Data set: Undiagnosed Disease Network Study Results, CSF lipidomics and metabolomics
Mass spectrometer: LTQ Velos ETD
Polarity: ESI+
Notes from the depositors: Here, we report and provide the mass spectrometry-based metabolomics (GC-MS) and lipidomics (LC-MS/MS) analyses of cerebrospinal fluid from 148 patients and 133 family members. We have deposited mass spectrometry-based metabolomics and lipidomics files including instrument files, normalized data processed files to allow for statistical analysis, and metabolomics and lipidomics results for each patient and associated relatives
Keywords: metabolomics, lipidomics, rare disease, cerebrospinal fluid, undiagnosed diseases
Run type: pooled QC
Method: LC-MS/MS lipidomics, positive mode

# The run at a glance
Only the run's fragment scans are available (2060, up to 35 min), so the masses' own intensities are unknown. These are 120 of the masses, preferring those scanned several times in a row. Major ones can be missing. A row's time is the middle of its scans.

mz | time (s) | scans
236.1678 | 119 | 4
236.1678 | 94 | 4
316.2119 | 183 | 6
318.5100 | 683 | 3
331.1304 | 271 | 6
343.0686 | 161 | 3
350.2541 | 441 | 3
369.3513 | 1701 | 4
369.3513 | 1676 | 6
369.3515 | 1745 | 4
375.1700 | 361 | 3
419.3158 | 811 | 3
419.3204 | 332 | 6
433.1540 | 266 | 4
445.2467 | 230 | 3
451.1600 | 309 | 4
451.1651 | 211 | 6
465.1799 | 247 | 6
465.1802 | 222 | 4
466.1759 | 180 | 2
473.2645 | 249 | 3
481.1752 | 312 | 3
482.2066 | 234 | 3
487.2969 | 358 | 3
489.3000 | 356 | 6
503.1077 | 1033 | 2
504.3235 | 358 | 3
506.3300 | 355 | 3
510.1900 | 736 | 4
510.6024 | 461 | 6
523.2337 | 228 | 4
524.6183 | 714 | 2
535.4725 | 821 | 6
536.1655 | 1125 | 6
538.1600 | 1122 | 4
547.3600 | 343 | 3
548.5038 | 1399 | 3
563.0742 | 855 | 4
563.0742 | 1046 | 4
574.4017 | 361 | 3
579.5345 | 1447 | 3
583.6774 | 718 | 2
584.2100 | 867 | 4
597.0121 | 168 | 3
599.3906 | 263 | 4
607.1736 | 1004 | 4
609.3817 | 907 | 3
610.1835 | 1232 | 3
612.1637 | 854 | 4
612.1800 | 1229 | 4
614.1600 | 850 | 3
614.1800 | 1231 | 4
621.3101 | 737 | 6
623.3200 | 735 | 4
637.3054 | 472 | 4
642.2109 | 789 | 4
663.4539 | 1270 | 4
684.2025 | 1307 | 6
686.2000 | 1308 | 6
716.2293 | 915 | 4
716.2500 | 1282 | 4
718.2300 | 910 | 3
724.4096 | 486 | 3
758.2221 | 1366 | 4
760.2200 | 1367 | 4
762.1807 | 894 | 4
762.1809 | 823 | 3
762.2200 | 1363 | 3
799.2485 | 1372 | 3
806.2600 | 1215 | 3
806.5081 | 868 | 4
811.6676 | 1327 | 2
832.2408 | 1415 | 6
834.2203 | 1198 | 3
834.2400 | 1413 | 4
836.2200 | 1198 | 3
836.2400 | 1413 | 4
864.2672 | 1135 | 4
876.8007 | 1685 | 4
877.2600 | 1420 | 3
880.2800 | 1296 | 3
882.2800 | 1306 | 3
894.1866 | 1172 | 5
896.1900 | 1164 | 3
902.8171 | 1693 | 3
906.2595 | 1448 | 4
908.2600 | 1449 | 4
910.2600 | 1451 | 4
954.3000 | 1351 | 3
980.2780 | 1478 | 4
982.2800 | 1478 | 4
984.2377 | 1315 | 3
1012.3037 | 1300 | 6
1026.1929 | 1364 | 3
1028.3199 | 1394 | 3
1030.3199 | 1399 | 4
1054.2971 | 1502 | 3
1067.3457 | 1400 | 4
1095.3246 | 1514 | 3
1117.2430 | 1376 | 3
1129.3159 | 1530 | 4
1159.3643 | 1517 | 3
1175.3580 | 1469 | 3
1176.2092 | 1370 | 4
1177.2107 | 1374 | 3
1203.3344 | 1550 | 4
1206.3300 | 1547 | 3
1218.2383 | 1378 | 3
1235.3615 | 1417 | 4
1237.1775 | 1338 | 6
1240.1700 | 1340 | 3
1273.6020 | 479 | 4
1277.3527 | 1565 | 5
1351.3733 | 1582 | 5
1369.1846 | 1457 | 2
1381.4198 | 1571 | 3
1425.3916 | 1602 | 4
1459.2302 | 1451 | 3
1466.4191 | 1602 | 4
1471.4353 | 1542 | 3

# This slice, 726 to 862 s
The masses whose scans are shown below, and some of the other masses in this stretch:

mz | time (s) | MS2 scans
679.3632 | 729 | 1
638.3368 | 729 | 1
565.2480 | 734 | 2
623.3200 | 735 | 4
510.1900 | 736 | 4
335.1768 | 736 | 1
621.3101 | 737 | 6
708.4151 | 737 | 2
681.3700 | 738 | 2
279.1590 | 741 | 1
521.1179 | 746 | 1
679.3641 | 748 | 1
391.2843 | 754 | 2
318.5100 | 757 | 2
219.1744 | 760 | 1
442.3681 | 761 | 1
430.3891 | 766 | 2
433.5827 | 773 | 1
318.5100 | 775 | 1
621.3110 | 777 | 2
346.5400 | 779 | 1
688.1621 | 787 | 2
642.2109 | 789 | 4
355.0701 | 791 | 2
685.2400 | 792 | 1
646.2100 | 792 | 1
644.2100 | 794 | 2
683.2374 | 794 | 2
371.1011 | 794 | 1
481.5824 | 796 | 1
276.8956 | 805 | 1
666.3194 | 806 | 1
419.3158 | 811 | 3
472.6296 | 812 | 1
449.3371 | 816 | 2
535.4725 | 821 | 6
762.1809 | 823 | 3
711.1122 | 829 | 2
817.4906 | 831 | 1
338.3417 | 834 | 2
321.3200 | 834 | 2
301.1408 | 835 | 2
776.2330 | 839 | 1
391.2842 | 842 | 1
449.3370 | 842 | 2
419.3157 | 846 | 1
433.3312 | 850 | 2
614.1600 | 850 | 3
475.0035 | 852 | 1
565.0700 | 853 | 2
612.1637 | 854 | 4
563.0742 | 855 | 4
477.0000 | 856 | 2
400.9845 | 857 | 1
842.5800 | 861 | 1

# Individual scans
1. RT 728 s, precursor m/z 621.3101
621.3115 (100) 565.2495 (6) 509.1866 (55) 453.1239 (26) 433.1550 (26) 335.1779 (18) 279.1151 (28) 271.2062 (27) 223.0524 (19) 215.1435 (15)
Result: Likely formula C33H50O7P2 ([M+H]+, ion C33H51O7P2+).
Annotated peaks:
- 215.1435 = C15H19O+
- 223.0524 = C11H12O3P+
- 271.2062 = C19H27O+
- 279.1151 = C15H20O3P+
- 335.1779 = C19H28O3P+
- 433.1550 = C19H31O7P2+
- 453.1239 = C21H27O7P2+
- 509.1866 = C25H35O7P2+
- 565.2495 = C29H43O7P2+ (C4H8 lost)
- 621.3115 = C33H51O7P2+ (precursor)

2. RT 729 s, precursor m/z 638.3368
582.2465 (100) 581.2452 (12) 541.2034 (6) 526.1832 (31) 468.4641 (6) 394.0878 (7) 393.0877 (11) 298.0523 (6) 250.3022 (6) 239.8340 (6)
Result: Ion formula C33H54NO7P2+; adduct and structure open. Another ion of the same compound would help confirm this. Some main peaks are unassigned, so the spectrum may be mixed.

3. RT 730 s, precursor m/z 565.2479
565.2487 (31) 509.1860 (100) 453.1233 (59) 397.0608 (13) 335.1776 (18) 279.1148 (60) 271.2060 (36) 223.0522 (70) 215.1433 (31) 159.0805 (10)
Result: Ion formula probably C29H43O7P2+.
Annotated peaks:
- 159.0805 = C11H11O+
- 215.1433 = C15H19O+
- 223.0522 = C11H12O3P+
- 271.2060 = C19H27O+
- 279.1148 = C15H20O3P+
- 335.1776 = C19H28O3P+
- 397.0608 = C17H19O7P2+
- 453.1233 = C21H27O7P2+
- 509.1860 = C25H35O7P2+ (C4H8 lost)
- 565.2487 = C29H43O7P2+ (precursor)

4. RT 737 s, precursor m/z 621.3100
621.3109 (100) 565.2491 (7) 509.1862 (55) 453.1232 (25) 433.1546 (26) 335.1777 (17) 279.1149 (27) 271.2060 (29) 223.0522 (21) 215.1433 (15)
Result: Likely formula C33H50O7P2 ([M+H]+, ion C33H51O7P2+). Class: Benzene and substituted derivatives.
Annotated peaks:
- 215.1433 = C15H19O+
- 223.0522 = C11H12O3P+
- 271.2060 = C19H27O+
- 279.1149 = C15H20O3P+
- 335.1777 = C19H28O3P+
- 433.1546 = C19H31O7P2+
- 453.1232 = C21H27O7P2+
- 509.1862 = C25H35O7P2+
- 565.2491 = C29H43O7P2+ (C4H8 lost)
- 621.3109 = C33H51O7P2+ (precursor)

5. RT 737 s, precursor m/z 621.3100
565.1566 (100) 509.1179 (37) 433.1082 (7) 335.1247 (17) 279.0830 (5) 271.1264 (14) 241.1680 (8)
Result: Ion formula C33H51O7P2+; adduct and structure open. A better scan would help confirm this. Some main peaks are unassigned, so the spectrum may be mixed.

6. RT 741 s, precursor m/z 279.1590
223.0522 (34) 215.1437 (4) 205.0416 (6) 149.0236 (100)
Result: [M+H]+ of C16H22O4; a weak lead is Dibutyl phthalate, CCCCOC(=O)c1ccccc1C(=O)OCCCC or something close to it.
Annotated peaks:
- 149.0236 = C8H5O3+
- 215.1437 = C15H19O+ (CH2O2 + H2O lost)

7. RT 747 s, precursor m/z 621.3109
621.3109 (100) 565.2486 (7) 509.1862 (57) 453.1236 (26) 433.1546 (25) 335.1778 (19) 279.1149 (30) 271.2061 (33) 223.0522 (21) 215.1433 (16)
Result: Likely formula C33H50O7P2 ([M+H]+, ion C33H51O7P2+). Class: Benzene and substituted derivatives.
Annotated peaks:
- 215.1433 = C15H19O+
- 223.0522 = C11H12O3P+
- 271.2061 = C19H27O+
- 279.1149 = C15H20O3P+
- 335.1778 = C19H28O3P+
- 433.1546 = C19H31O7P2+
- 453.1236 = C21H27O7P2+
- 509.1862 = C25H35O7P2+
- 565.2486 = C29H43O7P2+ (C4H8 lost)
- 621.3109 = C33H51O7P2+ (precursor)

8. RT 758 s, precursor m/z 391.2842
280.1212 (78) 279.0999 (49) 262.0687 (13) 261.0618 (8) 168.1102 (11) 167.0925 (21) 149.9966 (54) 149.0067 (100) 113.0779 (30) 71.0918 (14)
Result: Ion formula C24H39O4+; adduct and structure open. A better scan would help confirm this. Some main peaks are unassigned, so the spectrum may be mixed.

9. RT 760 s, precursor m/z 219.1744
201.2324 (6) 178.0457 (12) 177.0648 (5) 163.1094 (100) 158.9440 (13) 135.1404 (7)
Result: Ion formula probably C15H23O+. A better scan would help confirm this. Some main peaks are unassigned, so the spectrum may be mixed.

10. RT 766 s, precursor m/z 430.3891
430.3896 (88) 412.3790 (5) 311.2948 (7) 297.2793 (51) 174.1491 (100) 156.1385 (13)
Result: Likely formula C25H51NO4 ([M+H]+, ion C25H52NO4+). Class: Fatty Acyls.
Annotated peaks:
- 156.1385 = C9H18NO+
- 174.1491 = C9H20NO2+
- 297.2793 = C19H37O2+
- 311.2948 = C20H39O2+
- 412.3790 = C25H50NO3+ (H2O lost)
- 430.3896 = C25H52NO4+ (precursor)
Chance of each structure for C25H51NO4 [M+H]+:
- CCCCCCCCCCCCCCCC(=O)OC(C)CN(CC(C)O)CC(C)O (in silico): 0.17
- none of these: 0.83

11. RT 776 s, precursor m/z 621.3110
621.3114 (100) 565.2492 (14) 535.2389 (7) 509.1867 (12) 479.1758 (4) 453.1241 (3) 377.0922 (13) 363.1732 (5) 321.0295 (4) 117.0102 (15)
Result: Likely formula C33H50O7P2 ([M+H]+, ion C33H51O7P2+). A better scan would help confirm this.
Annotated peaks:
- 321.0295 = C11H15O7P2+
- 363.1732 = C20H28O4P+
- 377.0922 = C15H23O7P2+
- 453.1241 = C21H27O7P2+
- 479.1758 = C24H33O6P2+
- 509.1867 = C25H35O7P2+
- 535.2389 = C28H41O6P2+ (C5H10O lost)
- 565.2492 = C29H43O7P2+ (C4H8 lost)
- 621.3114 = C33H51O7P2+ (precursor)
Chance of each structure for C33H50O7P2 [M+H]+:
- CC(C)(C)c1ccc(OP2OCC3(CO2)COP(=O)(Oc2ccc(C(C)(C)C)cc2C(C)(C)C)OC3)c(C(C)(C)C)c1: 0.26
- CC(C)(C)c1ccc(OP2(=O)OCC3(CO2)COP(=O)(c2ccc(C(C)(C)C)cc2C(C)(C)C)OC3)c(C(C)(C)C)c1 (in silico): 0.03
- none of these: 0.71

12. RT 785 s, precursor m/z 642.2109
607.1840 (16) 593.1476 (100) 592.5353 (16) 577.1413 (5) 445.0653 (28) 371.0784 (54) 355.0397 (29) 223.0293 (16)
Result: Reads as siloxane background ion. A better scan would help confirm this.

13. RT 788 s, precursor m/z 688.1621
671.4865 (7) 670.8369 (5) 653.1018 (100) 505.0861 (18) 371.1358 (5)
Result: Reads as siloxane background ion. A better scan would help confirm this.

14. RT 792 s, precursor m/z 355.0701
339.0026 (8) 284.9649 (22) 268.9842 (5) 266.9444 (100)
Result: Reads as siloxane background ion. A better scan would help confirm this.

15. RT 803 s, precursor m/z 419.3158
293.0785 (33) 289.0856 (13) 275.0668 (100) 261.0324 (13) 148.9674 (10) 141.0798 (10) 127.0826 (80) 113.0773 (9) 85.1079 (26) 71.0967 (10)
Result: Ion formula C26H43O4+; adduct and structure open. A better scan would help confirm this. Some main peaks are unassigned, so the spectrum may be mixed.

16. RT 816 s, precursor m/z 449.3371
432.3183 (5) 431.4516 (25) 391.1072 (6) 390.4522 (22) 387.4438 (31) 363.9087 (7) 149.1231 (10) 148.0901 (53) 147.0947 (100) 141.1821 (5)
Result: Ion formula probably C26H45N2O4+. A better scan would help confirm this. Some main peaks are unassigned, so the spectrum may be mixed.

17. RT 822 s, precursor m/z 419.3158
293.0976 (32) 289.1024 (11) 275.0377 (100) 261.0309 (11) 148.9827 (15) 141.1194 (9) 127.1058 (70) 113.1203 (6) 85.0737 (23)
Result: Ion formula probably C26H43O4+. A better scan would help confirm this. Some main peaks are unassigned, so the spectrum may be mixed.

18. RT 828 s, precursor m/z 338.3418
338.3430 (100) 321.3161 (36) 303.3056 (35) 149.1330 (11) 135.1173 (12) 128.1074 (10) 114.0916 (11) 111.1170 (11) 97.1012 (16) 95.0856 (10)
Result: [M+H]+ of FA 22:1 amide, C22H43NO; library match, given at the level the spectrum supports. The chain is known only by its carbons and double bonds.
Annotated peaks:
- 97.1012 = C7H13+
- 111.1170 = C8H15+
- 114.0916 = C6H12NO+
- 128.1074 = C7H14NO+
- 135.1173 = C10H15+
- 149.1330 = C11H17+
- 303.3056 = C22H39+ (H2O + NH3 lost)
- 321.3161 = C22H41O+ (NH3 lost)
- 338.3430 = C22H44NO+ (precursor)

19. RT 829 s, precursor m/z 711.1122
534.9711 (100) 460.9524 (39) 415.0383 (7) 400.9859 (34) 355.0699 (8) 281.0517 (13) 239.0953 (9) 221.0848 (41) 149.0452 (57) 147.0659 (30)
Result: Reads as siloxane background ion.

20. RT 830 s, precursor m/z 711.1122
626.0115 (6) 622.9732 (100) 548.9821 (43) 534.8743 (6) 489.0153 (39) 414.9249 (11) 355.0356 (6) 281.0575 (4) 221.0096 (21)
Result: Reads as siloxane background ion. A better scan would help confirm this.

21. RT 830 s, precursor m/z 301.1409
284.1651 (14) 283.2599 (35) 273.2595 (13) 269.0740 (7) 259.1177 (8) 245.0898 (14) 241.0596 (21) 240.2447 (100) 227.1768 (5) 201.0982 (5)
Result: Ion formula C16H22NaO4+; adduct and structure open. Another ion of the same compound would help confirm this.

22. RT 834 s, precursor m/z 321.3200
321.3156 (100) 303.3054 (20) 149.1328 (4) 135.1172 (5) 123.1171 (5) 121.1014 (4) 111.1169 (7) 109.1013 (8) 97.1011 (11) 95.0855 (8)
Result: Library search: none. No confident formula. Low-mass fragments fit 121.1014 C9H13+, 111.1169 C8H15+, 109.1013 C8H13+, 97.1011 C7H13+, 95.0855 C7H11+.

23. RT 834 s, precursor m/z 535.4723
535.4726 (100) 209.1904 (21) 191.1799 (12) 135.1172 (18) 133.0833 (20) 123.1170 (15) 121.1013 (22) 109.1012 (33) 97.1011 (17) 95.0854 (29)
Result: Ion formula probably C34H63O4+.
Annotated peaks:
- 95.0854 = C7H11+
- 97.1011 = C7H13+
- 109.1012 = C8H13+
- 121.1013 = C9H13+
- 123.1170 = C9H15+
- 135.1172 = C10H15+
- 191.1799 = C14H23+
- 209.1904 = C14H25O+
- 535.4726 = C34H63O4+ (precursor)

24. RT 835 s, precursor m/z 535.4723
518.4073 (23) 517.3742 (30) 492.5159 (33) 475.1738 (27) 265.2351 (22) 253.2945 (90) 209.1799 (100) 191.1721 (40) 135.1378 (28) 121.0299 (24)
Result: Ion formula C34H63O4+; adduct and structure open. A better scan would help confirm this.

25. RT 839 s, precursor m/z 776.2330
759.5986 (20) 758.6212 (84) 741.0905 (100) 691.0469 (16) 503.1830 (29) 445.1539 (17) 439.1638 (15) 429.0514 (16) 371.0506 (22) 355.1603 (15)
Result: Reads as siloxane background ion. A better scan would help confirm this.

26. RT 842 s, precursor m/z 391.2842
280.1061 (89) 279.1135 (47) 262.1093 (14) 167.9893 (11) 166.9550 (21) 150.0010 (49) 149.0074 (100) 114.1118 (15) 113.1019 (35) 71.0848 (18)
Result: Ion formula probably C24H39O4+. A better scan would help confirm this. Some main peaks are unassigned, so the spectrum may be mixed.

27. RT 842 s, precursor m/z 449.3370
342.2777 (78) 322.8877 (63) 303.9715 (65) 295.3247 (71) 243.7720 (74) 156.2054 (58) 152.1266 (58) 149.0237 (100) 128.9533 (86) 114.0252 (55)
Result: Ion formula probably C26H45N2O4+. A better scan would help confirm this.

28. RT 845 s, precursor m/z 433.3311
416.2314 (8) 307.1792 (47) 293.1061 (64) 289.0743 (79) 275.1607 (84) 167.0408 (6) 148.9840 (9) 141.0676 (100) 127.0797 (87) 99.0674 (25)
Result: Ion formula probably C27H45O4+. A better scan would help confirm this. Some main peaks are unassigned, so the spectrum may be mixed.

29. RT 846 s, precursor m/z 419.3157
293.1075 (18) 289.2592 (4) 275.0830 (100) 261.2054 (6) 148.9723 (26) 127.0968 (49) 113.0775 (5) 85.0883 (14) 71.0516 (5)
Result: Ion formula C26H43O4+; adduct and structure open. A better scan would help confirm this. Some main peaks are unassigned, so the spectrum may be mixed.

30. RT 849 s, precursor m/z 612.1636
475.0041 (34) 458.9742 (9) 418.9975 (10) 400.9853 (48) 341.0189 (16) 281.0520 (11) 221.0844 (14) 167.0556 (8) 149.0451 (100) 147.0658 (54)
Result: Reads as siloxane background ion.

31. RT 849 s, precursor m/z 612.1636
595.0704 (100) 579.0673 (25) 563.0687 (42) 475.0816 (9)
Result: Reads as siloxane background ion. A better scan would help confirm this.

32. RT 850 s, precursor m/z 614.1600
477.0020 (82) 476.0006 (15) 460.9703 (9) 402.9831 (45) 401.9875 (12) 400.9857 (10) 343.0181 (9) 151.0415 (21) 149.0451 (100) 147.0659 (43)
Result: Reads as siloxane background ion.

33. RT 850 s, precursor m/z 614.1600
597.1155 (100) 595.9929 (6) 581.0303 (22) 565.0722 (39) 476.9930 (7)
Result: Reads as siloxane background ion. A better scan would help confirm this.

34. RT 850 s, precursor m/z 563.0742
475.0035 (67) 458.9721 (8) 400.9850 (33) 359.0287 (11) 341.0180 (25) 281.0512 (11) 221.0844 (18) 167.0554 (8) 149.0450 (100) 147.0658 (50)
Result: Reads as siloxane background ion.

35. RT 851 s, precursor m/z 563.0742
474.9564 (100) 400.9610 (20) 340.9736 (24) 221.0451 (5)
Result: Reads as inorganic or metal-containing ion.

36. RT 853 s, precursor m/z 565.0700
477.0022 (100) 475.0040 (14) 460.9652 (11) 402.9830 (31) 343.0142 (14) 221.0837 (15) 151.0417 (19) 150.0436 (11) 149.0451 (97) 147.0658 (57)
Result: Reads as siloxane background ion.

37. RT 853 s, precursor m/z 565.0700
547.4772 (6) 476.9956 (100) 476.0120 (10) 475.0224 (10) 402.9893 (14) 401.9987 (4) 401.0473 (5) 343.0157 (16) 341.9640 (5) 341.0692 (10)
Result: Reads as siloxane background ion. A better scan would help confirm this.

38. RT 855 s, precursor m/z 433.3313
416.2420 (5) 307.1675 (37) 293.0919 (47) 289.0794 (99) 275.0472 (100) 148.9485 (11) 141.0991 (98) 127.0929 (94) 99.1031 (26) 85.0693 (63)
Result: Ion formula probably C27H45O4+. A better scan would help confirm this. Some main peaks are unassigned, so the spectrum may be mixed.

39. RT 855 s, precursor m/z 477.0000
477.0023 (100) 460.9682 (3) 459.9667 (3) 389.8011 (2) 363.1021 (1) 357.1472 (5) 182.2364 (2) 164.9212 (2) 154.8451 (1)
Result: Reads as inorganic or metal-containing ion.

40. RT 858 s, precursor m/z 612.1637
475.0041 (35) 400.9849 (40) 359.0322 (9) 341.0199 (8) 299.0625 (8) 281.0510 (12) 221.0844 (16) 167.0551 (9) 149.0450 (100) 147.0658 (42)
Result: Reads as siloxane background ion.

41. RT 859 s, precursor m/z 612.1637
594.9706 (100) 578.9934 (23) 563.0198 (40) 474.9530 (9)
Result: Reads as siloxane background ion. A better scan would help confirm this.

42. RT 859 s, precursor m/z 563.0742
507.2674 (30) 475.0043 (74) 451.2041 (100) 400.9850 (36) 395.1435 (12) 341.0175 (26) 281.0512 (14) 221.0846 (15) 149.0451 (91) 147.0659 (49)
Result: Reads as siloxane background ion.

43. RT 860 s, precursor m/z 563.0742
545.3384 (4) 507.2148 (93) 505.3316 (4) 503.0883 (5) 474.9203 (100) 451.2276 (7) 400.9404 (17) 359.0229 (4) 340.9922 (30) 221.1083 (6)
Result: Reads as siloxane background ion. A better scan would help confirm this.

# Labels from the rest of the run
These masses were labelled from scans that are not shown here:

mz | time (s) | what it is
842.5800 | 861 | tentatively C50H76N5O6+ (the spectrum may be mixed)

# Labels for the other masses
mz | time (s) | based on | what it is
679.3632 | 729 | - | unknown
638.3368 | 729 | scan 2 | probably C33H54NO7P2+ (the spectrum may be mixed)
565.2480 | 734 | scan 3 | tentatively C29H43O7P2+
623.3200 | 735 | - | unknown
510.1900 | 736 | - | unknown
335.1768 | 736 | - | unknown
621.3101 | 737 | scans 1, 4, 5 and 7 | probably C33H50O7P2 [M+H]+
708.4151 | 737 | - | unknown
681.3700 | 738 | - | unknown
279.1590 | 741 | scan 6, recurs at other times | tentatively Dibutyl phthalate or an isomer, C16H22O4 [M+H]+, usually a lab contaminant (perhaps background, or a peak's tail)
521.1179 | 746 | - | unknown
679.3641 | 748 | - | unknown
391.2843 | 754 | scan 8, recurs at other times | probably C24H39O4+ (the spectrum may be mixed) (perhaps background, or a peak's tail)
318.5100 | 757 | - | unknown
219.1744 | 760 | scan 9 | tentatively C15H23O+ (the spectrum may be mixed)
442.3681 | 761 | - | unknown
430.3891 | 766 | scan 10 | probably C25H51NO4 [M+H]+
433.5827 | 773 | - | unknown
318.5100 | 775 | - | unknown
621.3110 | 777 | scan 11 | probably C33H50O7P2 [M+H]+
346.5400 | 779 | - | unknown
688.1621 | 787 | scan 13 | probably a siloxane background ion
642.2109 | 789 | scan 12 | probably a siloxane background ion
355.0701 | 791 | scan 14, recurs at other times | probably a siloxane background ion (perhaps background, or a peak's tail)
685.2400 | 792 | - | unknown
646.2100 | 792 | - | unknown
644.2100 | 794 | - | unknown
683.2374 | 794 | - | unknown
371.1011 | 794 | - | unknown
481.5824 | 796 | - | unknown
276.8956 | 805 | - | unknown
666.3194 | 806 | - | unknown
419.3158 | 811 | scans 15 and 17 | probably C26H43O4+ (the spectrum may be mixed)
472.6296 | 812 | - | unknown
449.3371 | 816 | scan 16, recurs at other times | tentatively C26H45N2O4+ (the spectrum may be mixed) (perhaps background, or a peak's tail)
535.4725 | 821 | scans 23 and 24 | tentatively C34H63O4+
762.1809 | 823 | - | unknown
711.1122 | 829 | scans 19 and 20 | probably a siloxane background ion
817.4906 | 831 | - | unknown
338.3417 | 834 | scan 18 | putatively FA 22:1 amide, C22H43NO [M+H]+, usually a lab contaminant
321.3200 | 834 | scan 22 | unknown
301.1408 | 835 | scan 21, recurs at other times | probably C16H22NaO4+ (perhaps background, or a peak's tail)
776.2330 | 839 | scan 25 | probably a siloxane background ion
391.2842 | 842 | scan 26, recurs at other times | tentatively C24H39O4+ (the spectrum may be mixed) (perhaps background, or a peak's tail)
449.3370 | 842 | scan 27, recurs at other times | tentatively C26H45N2O4+ (perhaps background, or a peak's tail)
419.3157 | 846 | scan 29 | probably C26H43O4+ (the spectrum may be mixed)
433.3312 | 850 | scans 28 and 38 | tentatively C27H45O4+ (the spectrum may be mixed)
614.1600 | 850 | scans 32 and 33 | probably a siloxane background ion
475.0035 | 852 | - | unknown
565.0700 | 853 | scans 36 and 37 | probably a siloxane background ion
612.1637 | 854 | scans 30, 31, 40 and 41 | probably a siloxane background ion
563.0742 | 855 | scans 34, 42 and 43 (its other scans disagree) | probably a siloxane background ion
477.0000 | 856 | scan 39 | probably an inorganic or metal-containing ion
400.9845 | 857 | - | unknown